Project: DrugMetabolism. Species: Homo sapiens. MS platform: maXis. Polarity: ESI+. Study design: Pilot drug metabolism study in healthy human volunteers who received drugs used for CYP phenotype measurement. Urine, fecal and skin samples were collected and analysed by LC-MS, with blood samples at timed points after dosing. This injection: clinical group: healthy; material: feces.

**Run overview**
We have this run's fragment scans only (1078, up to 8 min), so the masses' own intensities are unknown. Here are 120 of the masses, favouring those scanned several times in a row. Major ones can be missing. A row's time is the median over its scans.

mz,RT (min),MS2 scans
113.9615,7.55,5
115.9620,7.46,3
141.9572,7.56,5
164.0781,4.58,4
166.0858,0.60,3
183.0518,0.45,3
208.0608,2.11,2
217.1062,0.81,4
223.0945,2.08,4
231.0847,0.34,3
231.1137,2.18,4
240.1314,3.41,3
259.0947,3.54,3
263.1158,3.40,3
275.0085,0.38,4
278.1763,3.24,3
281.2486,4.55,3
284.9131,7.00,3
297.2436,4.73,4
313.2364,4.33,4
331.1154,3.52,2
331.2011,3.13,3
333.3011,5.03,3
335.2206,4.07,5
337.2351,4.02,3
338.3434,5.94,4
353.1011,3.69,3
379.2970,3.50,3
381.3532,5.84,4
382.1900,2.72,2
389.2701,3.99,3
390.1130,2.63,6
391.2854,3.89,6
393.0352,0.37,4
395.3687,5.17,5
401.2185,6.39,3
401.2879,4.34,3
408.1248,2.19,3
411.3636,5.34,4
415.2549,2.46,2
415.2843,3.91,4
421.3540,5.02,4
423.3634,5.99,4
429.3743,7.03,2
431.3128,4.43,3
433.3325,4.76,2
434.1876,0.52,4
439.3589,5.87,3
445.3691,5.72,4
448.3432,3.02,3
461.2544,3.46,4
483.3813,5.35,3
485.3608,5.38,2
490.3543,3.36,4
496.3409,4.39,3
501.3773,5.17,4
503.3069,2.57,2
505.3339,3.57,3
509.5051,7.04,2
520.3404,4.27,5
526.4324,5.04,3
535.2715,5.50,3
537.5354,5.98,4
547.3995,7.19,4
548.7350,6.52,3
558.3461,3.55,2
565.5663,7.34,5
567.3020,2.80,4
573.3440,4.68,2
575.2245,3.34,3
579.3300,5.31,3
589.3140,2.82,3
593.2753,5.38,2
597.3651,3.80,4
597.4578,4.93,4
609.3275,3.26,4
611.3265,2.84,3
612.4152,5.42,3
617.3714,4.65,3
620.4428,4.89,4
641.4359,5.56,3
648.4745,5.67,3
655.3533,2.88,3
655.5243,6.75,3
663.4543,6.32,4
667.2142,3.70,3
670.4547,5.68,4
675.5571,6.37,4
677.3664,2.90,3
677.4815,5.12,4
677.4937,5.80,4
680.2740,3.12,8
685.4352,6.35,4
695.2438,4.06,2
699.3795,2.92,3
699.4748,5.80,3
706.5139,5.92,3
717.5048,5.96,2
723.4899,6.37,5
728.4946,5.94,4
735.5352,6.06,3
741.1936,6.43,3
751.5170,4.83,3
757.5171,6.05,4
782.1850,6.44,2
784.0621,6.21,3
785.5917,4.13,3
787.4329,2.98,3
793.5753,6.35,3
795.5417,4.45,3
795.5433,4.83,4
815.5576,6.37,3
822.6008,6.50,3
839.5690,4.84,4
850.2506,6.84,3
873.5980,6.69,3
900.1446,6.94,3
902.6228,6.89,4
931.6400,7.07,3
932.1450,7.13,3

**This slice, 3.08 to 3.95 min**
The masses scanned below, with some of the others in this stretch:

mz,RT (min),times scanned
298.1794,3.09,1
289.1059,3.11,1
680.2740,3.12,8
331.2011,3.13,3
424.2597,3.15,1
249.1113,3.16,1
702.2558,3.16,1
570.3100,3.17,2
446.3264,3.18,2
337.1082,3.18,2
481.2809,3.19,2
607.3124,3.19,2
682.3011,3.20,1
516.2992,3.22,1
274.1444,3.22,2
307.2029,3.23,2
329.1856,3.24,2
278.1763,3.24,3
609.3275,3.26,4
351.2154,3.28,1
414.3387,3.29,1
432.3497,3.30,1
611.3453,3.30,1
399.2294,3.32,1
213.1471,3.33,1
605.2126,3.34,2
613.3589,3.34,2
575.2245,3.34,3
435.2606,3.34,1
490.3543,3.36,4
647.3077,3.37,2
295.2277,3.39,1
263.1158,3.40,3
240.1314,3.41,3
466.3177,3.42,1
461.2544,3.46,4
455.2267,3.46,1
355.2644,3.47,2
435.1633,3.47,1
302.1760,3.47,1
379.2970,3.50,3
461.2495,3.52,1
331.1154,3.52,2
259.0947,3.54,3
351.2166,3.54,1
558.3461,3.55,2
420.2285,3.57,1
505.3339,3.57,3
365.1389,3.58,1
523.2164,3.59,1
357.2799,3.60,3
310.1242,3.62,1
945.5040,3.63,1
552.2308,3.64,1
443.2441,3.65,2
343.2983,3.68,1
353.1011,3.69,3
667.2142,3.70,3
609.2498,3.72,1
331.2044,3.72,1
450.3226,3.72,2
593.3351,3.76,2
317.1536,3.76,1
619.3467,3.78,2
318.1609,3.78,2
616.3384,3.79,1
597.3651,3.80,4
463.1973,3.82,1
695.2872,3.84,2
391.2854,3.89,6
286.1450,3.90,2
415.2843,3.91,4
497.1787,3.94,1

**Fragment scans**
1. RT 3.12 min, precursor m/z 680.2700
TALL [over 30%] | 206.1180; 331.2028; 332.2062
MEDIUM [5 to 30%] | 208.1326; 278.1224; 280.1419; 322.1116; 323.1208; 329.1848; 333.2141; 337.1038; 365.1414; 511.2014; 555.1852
Tentative formulas, best first: C36H42NO12+ 0.12.

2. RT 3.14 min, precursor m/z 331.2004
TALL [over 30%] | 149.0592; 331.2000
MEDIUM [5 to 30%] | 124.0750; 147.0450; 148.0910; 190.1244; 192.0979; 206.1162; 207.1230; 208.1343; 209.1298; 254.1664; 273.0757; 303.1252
Tentative formulas, best first: C19H27N2O3+ 0.24.

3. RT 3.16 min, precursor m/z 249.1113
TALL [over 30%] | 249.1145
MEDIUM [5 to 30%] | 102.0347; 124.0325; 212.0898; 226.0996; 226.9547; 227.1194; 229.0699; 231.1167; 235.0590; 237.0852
Ion formula C12H18NaO4+; adduct and structure open. This ion alone may not settle the call.

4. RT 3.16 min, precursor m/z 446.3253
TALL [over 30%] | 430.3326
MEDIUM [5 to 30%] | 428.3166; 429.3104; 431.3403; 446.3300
Ion formula C27H44NO4+; adduct and structure open.

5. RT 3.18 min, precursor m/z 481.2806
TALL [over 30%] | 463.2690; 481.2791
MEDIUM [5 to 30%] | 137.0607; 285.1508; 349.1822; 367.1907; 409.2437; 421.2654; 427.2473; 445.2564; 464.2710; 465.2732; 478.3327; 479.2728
C26H41O8+; most likely C26H40O8 as [M+H]+. No structure assigned. A better scan would help confirm this. (p = 0.75).
Annotated peaks:
m/z 481.2791 C26H41O8+ precursor
m/z 463.2690 C26H39O7+ (H2O lost)
m/z 445.2564 C26H37O6+ (2 H2O lost)
m/z 427.2473 C26H35O5+ (3 H2O lost)
m/z 367.1907 C23H27O4+
m/z 349.1822 C16H29O8+
m/z 285.1508 C11H25O8+
m/z 137.0607 C8H9O2+

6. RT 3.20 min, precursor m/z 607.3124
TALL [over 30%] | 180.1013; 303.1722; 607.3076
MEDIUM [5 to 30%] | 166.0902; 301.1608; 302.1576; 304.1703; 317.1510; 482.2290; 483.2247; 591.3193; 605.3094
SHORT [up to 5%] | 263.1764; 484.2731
C33H43N4O7+; most likely C33H42N4O7 as [M+H]+. No structure assigned. (p = 0.72). Class: Tetrapyrroles and derivatives. A better scan would help confirm this.
Annotated peaks:
m/z 607.3076 C33H43N4O7+ precursor
m/z 304.1703 C21H22NO+
m/z 302.1576 C14H24NO6+
m/z 301.1608 C15H25O6+
m/z 180.1013 C10H14NO2+

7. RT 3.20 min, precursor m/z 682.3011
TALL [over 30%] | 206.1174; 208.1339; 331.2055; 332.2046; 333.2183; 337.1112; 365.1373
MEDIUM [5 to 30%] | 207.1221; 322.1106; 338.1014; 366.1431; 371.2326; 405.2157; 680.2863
Tentative formulas, best first: C40H44NO9+ 0.09.

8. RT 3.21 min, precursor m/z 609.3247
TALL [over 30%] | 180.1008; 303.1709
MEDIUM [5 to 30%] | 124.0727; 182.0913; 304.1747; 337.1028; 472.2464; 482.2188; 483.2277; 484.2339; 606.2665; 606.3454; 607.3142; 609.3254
C33H45N4O7+; most likely C33H44N4O7 as [M+H]+. No structure assigned. (p = 0.77). Class: Tetrapyrroles and derivatives. A better scan would help confirm this.
Chance of each structure for C33H44N4O7 [M+H]+:
CCC1=C(C)C(Cc2[nH]c(Cc3[nH]c(CC4NC(=O)C(C)=C4CCO)c(C)c3CCC(=O)O)c(CCC(=O)O)c2C)NC1=O, p=0.22
CC=C1C(=O)NC(Cc2[nH]c(Cc3[nH]c(=CC4NC(=O)C(C)C4CC)c(=CO)c3CCC(=O)O)c(CCC(=O)O)c2C)C1C, p=0.03
CCC1C(=O)NC(Cc2[nH]c(Cc3[nH]c(C=C4NC(=O)C(C)C4CC)c(C)c3CCC(=O)O)c(CCC(=O)O)c2C)C1=CO, p=0.03
other, p=0.72
Annotated peaks:
m/z 609.3254 C33H45N4O7+ precursor
m/z 483.2277 C30H31N2O4+
m/z 182.0913 C8H12N3O2+
m/z 180.1008 C10H14NO2+

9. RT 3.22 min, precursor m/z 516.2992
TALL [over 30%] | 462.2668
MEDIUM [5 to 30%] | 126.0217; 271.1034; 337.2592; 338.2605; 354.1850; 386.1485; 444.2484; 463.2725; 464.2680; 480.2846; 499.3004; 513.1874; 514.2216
[M+H]+ of C26H45NO7S; a weak lead is Taurocholic acid, CC(CCC(=O)NCCS(=O)(=O)O)C1CCC2C3C(O)CC4CC(O)CCC4(C)C3CC(O)C12C or something close to it. (p = 0.56). Class: Steroids and steroid derivatives.
Annotated peaks:
m/z 464.2680 C22H42NO7S+ (C4H4 lost)
m/z 462.2668 C26H40NO4S+ (3 H2O lost)
m/z 337.2592 C17H37O6+
m/z 126.0217 C2H8NO3S+

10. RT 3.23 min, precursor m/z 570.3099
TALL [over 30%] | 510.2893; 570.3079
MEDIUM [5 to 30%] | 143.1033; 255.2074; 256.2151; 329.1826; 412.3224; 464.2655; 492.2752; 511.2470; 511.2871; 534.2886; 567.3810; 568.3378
Ion formula probably C29H48NO8S+. A better scan would help confirm this. (p = 0.79).
Annotated peaks:
m/z 570.3079 C29H48NO8S+ precursor
m/z 534.2886 C29H44NO6S+ (2 H2O lost)
m/z 510.2893 C27H44NO6S+ (C2H4O2 lost)
m/z 492.2752 C27H42NO5S+ (C2H6O3 lost)
m/z 255.2074 C19H27+

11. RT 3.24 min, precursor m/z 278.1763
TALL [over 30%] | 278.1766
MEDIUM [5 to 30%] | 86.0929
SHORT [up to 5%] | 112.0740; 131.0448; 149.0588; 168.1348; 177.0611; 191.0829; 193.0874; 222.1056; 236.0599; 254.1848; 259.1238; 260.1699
Ion formula probably C16H24NO3+. A better scan would help confirm this.

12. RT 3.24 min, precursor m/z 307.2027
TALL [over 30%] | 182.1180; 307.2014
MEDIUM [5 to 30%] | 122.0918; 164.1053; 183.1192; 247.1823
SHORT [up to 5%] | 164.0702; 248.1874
C17H27N2O3+; most likely C17H26N2O3 as [M+H]+. No structure assigned. (p = 0.78).
Annotated peaks:
m/z 307.2014 C17H27N2O3+ precursor
m/z 182.1180 C10H16NO2+
m/z 164.1053 C10H14NO+
m/z 164.0702 C9H10NO2+

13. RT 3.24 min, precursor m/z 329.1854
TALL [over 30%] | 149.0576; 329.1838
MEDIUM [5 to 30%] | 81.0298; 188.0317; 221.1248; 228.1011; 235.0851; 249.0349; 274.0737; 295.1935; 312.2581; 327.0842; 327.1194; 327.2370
Elutes with scan 12, and together they fit one molecule, C17H26N2O3, as [M+H]+ there and [M+Na]+ here. The ion is then C17H26N2NaO3+.

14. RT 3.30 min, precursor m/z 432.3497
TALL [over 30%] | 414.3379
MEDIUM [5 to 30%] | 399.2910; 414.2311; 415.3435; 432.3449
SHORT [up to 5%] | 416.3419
Ion formula C27H46NO3+; adduct and structure open. A better scan would help confirm this. (p = 0.97).
Annotated peaks:
m/z 432.3449 C27H46NO3+ precursor
m/z 414.3379 C27H44NO2+ (H2O lost)

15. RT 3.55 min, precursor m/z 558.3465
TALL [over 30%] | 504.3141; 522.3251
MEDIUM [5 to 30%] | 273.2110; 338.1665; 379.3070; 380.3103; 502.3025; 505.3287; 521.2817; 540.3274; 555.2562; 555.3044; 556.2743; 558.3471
Ion formula probably C29H52NO7S+. This spectrum alone may not be enough to confirm it. (p = 0.54).
Chance of each structure for C29H51NO7S [M+H]+:
CC(CCCC(C)C1CCC2C3C(O)CC4CC(O)CCC4(C)C3CC(O)C12C)C(=O)NCCS(=O)(=O)O, p=0.12
CC(CCCC(C)C1C(O)CC2C3C(O)CC4CC(O)CCC4(C)C3CCC21C)C(=O)NCCS(=O)(=O)O (in silico), p=0.03
other, p=0.85
Annotated peaks:
m/z 558.3471 C29H52NO7S+ precursor
m/z 540.3274 C29H50NO6S+ (H2O lost)
m/z 522.3251 C29H48NO5S+ (2 H2O lost)
m/z 504.3141 C29H46NO4S+ (3 H2O lost)

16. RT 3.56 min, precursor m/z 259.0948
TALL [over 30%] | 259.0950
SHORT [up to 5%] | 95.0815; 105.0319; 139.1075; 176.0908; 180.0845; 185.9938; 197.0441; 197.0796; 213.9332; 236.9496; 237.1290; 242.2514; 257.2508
Ion formula probably C13H16NaO4+. A better scan would help confirm this.

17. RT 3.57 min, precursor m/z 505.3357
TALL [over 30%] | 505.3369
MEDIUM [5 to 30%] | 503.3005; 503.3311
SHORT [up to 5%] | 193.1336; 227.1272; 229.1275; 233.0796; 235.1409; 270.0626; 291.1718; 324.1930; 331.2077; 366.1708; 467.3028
Ion formula probably C24H50NaO9+. This ion alone may not settle the call.

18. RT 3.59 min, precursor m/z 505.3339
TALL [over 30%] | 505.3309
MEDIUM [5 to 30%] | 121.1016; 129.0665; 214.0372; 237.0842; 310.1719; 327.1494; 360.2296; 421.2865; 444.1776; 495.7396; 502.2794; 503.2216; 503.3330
Ion formula probably C24H50NaO9+. This ion alone may not settle the call.

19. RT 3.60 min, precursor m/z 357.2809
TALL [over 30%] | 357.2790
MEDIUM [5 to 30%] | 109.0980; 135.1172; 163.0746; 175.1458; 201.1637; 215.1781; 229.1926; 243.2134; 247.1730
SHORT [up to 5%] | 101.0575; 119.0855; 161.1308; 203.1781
Ion formula probably C24H37O2+.

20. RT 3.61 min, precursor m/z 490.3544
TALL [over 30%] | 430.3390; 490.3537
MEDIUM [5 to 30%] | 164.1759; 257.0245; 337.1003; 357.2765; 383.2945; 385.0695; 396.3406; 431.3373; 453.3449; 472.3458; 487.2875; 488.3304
Ion formula probably C29H48NO5+. A better scan would help confirm this.

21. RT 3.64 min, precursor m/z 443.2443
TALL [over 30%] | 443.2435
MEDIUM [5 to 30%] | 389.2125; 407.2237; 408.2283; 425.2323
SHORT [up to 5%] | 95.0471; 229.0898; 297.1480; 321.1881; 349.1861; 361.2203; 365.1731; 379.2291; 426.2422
C26H35O6+; most likely C26H34O6 as [M+H]+. No structure assigned. (p = 0.82).
Annotated peaks:
m/z 443.2435 C26H35O6+ precursor
m/z 425.2323 C26H33O5+ (H2O lost)
m/z 407.2237 C26H31O4+ (2 H2O lost)
m/z 389.2125 C26H29O3+ (3 H2O lost)
m/z 379.2291 C25H31O3+ (CH2O2 + H2O lost)
m/z 365.1731 C23H25O4+
m/z 297.1480 C19H21O3+
m/z 95.0471 C6H7O+

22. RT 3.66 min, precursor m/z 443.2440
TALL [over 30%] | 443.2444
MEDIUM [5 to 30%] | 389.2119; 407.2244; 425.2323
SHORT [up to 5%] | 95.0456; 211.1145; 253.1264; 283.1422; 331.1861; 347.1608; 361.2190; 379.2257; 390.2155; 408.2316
Ion formula probably C26H35O6+. (p = 0.53).
Annotated peaks:
m/z 443.2444 C26H35O6+ precursor
m/z 425.2323 C26H33O5+ (H2O lost)
m/z 389.2119 C26H29O3+ (3 H2O lost)
m/z 379.2257 C25H31O3+ (CH2O2 + H2O lost)
m/z 347.1608 C23H23O3+
m/z 331.1861 C20H27O4+
m/z 211.1145 C8H19O6+

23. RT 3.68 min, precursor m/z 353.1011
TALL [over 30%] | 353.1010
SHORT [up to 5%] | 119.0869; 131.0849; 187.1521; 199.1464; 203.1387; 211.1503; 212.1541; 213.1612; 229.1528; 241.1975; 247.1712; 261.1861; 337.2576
Ion formula probably C18H18NaO6+. This ion alone may not settle the call.

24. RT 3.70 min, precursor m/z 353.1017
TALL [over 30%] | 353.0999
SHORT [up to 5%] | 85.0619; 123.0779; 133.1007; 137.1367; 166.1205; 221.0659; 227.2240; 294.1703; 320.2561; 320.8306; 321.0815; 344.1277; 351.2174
Ion formula probably C18H18NaO6+. This ion alone may not settle the call.

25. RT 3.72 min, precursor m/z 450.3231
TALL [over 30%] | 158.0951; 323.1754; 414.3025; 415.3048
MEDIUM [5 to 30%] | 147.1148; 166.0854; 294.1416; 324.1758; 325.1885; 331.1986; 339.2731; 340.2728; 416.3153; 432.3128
C26H44NO5+; most likely C26H43NO5 as [M+H]+. No structure assigned. (p = 0.92).
Chance of each structure for C26H43NO5 [M+H]+:
glycodeoxycholic acid, CC(CCC(=O)NCC(=O)O)C1CCC2C3CCC4CC(O)CCC4(C)C3CC(O)C12C, p=0.26
Glycohyodeoxycholic acid, CC(CCC(=O)NCC(=O)O)C1CCC2C3CC(O)C4CC(O)CCC4(C)C3CCC12C, p=0.07
Glycoursodeoxycholic acid, CC(CCC(=O)NCC(=O)O)C1CCC2C3C(O)CC4CC(O)CCC4(C)C3CCC12C, p=0.04
other, p=0.63
Annotated peaks:
m/z 432.3128 C26H42NO4+ (H2O lost)
m/z 414.3025 C26H40NO3+ (2 H2O lost)
m/z 166.0854 C9H12NO2+
m/z 158.0951 C11H12N+
m/z 147.1148 C11H15+

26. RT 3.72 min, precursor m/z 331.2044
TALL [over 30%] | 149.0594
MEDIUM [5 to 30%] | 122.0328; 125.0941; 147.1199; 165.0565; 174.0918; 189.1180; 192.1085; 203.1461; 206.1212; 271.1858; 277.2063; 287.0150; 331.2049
Tentative formulas, best first: C16H31N2O3S+ 0.22.

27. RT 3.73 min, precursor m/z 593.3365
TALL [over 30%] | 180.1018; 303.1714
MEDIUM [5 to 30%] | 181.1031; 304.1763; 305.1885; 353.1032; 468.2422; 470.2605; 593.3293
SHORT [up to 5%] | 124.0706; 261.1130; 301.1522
[M+H]+ of C33H44N4O6; best candidate, uncertain: Urobilinogen, CCC1=C(C)C(Cc2[nH]c(Cc3[nH]c(CC4NC(=O)C(C)=C4CC)c(C)c3CCC(=O)O)c(CCC(=O)O)c2C)NC1=O. (p = 0.61). Class: Tetrapyrroles and derivatives.
Chance of each structure for C33H44N4O6 [M+H]+:
Urobilinogen, CCC1=C(C)C(Cc2[nH]c(Cc3[nH]c(CC4NC(=O)C(C)=C4CC)c(C)c3CCC(=O)O)c(CCC(=O)O)c2C)NC1=O, p=0.61
CCC1=C(C)C(Cc2[nH]c(Cc3[nH]c(CC4NC(=O)C(CC)=C4C)c(C)c3CCC(=O)O)c(CCC(=O)O)c2C)NC1=O, p=0.06
other, p=0.33
Annotated peaks:
m/z 593.3293 C33H45N4O6+ precursor
m/z 470.2605 C26H36N3O5+
m/z 468.2422 C26H34N3O5+
m/z 353.1032 C20H17O6+
m/z 305.1885 C22H25O+
m/z 180.1018 C10H14NO2+

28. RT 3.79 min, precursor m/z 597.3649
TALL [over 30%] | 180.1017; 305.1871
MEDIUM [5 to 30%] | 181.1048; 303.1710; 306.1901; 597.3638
[M+H]+ of C33H48N4O6, probably Stercobilinogen, CCC1C(=O)NC(Cc2[nH]c(Cc3[nH]c(CC4NC(=O)C(C)C4CC)c(C)c3CCC(=O)O)c(CCC(=O)O)c2C)C1C. (p = 0.72). Class: Tetrapyrroles and derivatives.
Chance of each structure for C33H48N4O6 [M+H]+:
Stercobilinogen, CCC1C(=O)NC(Cc2[nH]c(Cc3[nH]c(CC4NC(=O)C(C)C4CC)c(C)c3CCC(=O)O)c(CCC(=O)O)c2C)C1C, p=0.72
other, p=0.28
Annotated peaks:
m/z 597.3638 C33H49N4O6+ precursor
m/z 180.1017 C10H14NO2+

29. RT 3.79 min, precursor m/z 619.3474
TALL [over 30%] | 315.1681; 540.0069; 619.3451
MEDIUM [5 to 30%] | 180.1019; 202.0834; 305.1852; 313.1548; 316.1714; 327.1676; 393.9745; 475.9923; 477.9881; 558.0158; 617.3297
Comes out with scan 28, and the two masses fit one molecule, C33H48N4O6, as [M+H]+ there and [M+Na]+ here. [M+Na]+ of C33H48N4O6; best candidate, uncertain: Stercobilinogen, CCC1C(=O)NC(Cc2[nH]c(Cc3[nH]c(CC4NC(=O)C(C)C4CC)c(C)c3CCC(=O)O)c(CCC(=O)O)c2C)C1C. (p = 0.69).
Chance of each structure for C33H48N4O6 [M+Na]+:
Stercobilinogen, CCC1C(=O)NC(Cc2[nH]c(Cc3[nH]c(CC4NC(=O)C(C)C4CC)c(C)c3CCC(=O)O)c(CCC(=O)O)c2C)C1C, p=0.69
other, p=0.31
Annotated peaks:
m/z 619.3451 C33H48N4NaO6+ precursor
m/z 180.1019 C10H14NO2+

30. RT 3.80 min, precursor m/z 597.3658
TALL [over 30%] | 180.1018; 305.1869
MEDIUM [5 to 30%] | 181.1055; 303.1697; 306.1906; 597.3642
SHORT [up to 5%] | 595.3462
[M+H]+ of C33H48N4O6, probably Stercobilinogen, CCC1C(=O)NC(Cc2[nH]c(Cc3[nH]c(CC4NC(=O)C(C)C4CC)c(C)c3CCC(=O)O)c(CCC(=O)O)c2C)C1C. (p = 0.72). Class: Tetrapyrroles and derivatives.
Chance of each structure for C33H48N4O6 [M+H]+:
Stercobilinogen, CCC1C(=O)NC(Cc2[nH]c(Cc3[nH]c(CC4NC(=O)C(C)C4CC)c(C)c3CCC(=O)O)c(CCC(=O)O)c2C)C1C, p=0.72
other, p=0.28
Annotated peaks:
m/z 597.3642 C33H49N4O6+ precursor
m/z 180.1018 C10H14NO2+

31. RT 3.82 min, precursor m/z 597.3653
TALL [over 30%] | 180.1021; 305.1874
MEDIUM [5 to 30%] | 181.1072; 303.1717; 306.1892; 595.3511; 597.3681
[M+H]+ of C33H48N4O6, probably Stercobilinogen, CCC1C(=O)NC(Cc2[nH]c(Cc3[nH]c(CC4NC(=O)C(C)C4CC)c(C)c3CCC(=O)O)c(CCC(=O)O)c2C)C1C. (p = 0.71).
Chance of each structure for C33H48N4O6 [M+H]+:
Stercobilinogen, CCC1C(=O)NC(Cc2[nH]c(Cc3[nH]c(CC4NC(=O)C(C)C4CC)c(C)c3CCC(=O)O)c(CCC(=O)O)c2C)C1C, p=0.71
other, p=0.29
Annotated peaks:
m/z 597.3681 C33H49N4O6+ precursor
m/z 180.1021 C10H14NO2+

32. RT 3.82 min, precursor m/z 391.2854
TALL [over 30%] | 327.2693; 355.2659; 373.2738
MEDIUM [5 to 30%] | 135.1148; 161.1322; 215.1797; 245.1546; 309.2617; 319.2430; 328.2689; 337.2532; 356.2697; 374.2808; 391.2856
[M+H]+ of C24H38O4; best candidate, uncertain: 12-Ketolithocholic acid, CC(CCC(=O)O)C1CCC2C3CCC4CC(O)CCC4(C)C3CC(=O)C12C. (p = 0.57).
Chance of each structure for C24H38O4 [M+H]+:
12-Ketolithocholic acid, CC(CCC(=O)O)C1CCC2C3CCC4CC(O)CCC4(C)C3CC(=O)C12C, p=0.57
CC(CCC(=O)O)C1CCC2C3CCC4CCCCC4(C)C3C(=O)C(O)C12C, p=0.07
3beta-Hydroxy-11-oxo-5beta-cholan-24-oic Acid, CC(CCC(=O)O)C1CCC2C3CCC4CC(O)CCC4(C)C3C(=O)CC12C, p=0.04
3a,7k-chenodeoxy-cholic-acid, CC(CCC(=O)O)C1CCC2C3C(=O)CC4CC(O)CCC4(C)C3CCC12C, p=0.04
7beta-Hydroxy-12-oxo-5beta-cholan-24-oic Acid, CC(CCC(=O)O)C1CCC2C3C(O)CC4CCCCC4(C)C3CC(=O)C12C, p=0.04
other, p=0.24
Annotated peaks:
m/z 391.2856 C24H39O4+ precursor
m/z 373.2738 C24H37O3+ (H2O lost)
m/z 337.2532 C24H33O+ (3 H2O lost)
m/z 327.2693 C23H35O+ (CH2O2 + H2O lost)
m/z 319.2430 C24H31+
m/z 245.1546 C16H21O2+
m/z 215.1797 C16H23+
m/z 161.1322 C12H17+
m/z 135.1148 C10H15+

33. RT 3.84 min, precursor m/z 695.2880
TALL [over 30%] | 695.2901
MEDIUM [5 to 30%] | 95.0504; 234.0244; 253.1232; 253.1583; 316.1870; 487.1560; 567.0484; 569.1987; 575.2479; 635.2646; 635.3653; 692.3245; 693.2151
Ion formula probably C32H48NaO15+. A better scan would help confirm this. (p = 0.80).
Annotated peaks:
m/z 695.2901 C32H48NaO15+ precursor
m/z 635.2646 C30H44NaO13+ (C2H4O2 lost)
m/z 253.1583 C18H21O+
m/z 253.1232 C17H17O2+
m/z 95.0504 C6H7O+

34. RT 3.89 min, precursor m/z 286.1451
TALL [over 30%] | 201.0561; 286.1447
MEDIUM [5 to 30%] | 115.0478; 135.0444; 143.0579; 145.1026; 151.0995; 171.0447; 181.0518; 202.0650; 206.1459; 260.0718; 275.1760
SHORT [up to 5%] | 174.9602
C17H20NO3+; most likely C17H19NO3 as [M+H]+. No structure assigned.

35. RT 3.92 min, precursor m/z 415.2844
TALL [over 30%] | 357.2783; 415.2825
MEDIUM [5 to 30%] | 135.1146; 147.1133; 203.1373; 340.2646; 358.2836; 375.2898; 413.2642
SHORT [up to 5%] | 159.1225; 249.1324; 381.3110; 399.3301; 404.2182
C24H40NaO4+; most likely C24H40O4 as [M+Na]+. No structure assigned. A better scan would help confirm this. (p = 0.85).
Chance of each structure for C24H40O4 [M+Na]+:
Deoxycholic acid, CC(CCC(=O)O)C1CCC2C3CCC4CC(O)CCC4(C)C3CC(O)C12C, p=0.08
ChenoDeoxyCholic acid, CC(CCC(=O)O)C1CCC2C3C(O)CC4CC(O)CCC4(C)C3CCC12C, p=0.03
other, p=0.89
Annotated peaks:
m/z 415.2825 C24H40NaO4+ precursor
m/z 375.2898 C24H39O3+ (HNaO lost)

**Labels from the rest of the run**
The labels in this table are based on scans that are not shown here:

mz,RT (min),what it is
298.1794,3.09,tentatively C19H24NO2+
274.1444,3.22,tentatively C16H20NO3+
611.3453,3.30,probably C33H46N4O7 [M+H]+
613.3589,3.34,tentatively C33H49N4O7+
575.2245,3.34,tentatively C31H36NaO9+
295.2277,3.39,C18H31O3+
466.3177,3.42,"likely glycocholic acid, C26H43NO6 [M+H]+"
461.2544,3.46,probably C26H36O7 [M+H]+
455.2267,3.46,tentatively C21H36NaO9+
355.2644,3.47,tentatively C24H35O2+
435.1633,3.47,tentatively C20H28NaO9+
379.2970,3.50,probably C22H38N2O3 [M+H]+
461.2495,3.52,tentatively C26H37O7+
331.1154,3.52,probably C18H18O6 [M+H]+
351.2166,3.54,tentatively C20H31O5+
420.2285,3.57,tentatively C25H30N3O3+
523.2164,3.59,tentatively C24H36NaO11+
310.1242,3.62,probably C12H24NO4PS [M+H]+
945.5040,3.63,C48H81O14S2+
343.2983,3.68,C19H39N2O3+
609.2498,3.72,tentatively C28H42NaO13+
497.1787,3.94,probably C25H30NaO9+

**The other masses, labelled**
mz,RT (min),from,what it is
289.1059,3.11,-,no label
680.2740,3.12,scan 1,no label
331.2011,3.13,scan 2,no label
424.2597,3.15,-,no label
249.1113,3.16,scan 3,probably C12H18NaO4+
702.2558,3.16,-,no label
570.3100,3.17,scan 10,tentatively C29H48NO8S+
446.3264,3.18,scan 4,probably C27H44NO4+
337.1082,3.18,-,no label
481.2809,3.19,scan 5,probably C26H40O8 [M+H]+
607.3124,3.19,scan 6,probably C33H42N4O7 [M+H]+
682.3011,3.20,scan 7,no label
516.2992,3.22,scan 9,"tentatively Taurocholic acid or an isomer, C26H45NO7S [M+H]+"
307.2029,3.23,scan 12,probably C17H26N2O3 [M+H]+
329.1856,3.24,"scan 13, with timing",probably [M+Na]+ of the molecule that gives 307.2029 (C17H26N2O3)
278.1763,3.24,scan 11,tentatively C16H24NO3+
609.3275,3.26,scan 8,probably C33H44N4O7 [M+H]+
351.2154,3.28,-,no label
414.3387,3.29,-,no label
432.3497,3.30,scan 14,probably C27H46NO3+
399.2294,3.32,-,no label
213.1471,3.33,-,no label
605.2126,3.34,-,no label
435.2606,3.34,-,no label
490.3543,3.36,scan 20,tentatively C29H48NO5+
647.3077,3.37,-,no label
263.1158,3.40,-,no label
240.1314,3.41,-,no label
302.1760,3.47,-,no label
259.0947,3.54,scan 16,tentatively C13H16NaO4+
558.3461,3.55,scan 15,tentatively C29H52NO7S+
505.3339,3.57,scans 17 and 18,tentatively C24H50NaO9+
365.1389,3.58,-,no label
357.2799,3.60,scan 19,tentatively C24H37O2+
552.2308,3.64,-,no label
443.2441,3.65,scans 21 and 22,probably C26H34O6 [M+H]+
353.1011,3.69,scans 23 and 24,tentatively C18H18NaO6+
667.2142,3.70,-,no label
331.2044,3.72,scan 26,no label
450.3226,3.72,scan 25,probably C26H43NO5 [M+H]+
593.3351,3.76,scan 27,"tentatively Urobilinogen, C33H44N4O6 [M+H]+"
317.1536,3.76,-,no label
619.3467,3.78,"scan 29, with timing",probably [M+Na]+ of the molecule that gives 597.3651 (likely Stercobilinogen)
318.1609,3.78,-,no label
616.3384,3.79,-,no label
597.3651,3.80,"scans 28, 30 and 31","likely Stercobilinogen, C33H48N4O6 [M+H]+"
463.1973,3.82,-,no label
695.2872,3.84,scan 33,tentatively C32H48NaO15+
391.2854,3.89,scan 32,"tentatively 12-Ketolithocholic acid, C24H38O4 [M+H]+"
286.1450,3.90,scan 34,probably C17H19NO3 [M+H]+
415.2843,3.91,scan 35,probably C24H40O4 [M+Na]+

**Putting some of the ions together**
- At 3.23 min, 2 masses probably come from one molecule, C17H26N2O3: 307.2029 [M+H]+ and 329.1856 [M+Na]+.
- At 3.80 min, 2 masses probably come from one molecule, likely Stercobilinogen (C33H48N4O6): 597.3651 [M+H]+ and 619.3467 [M+Na]+.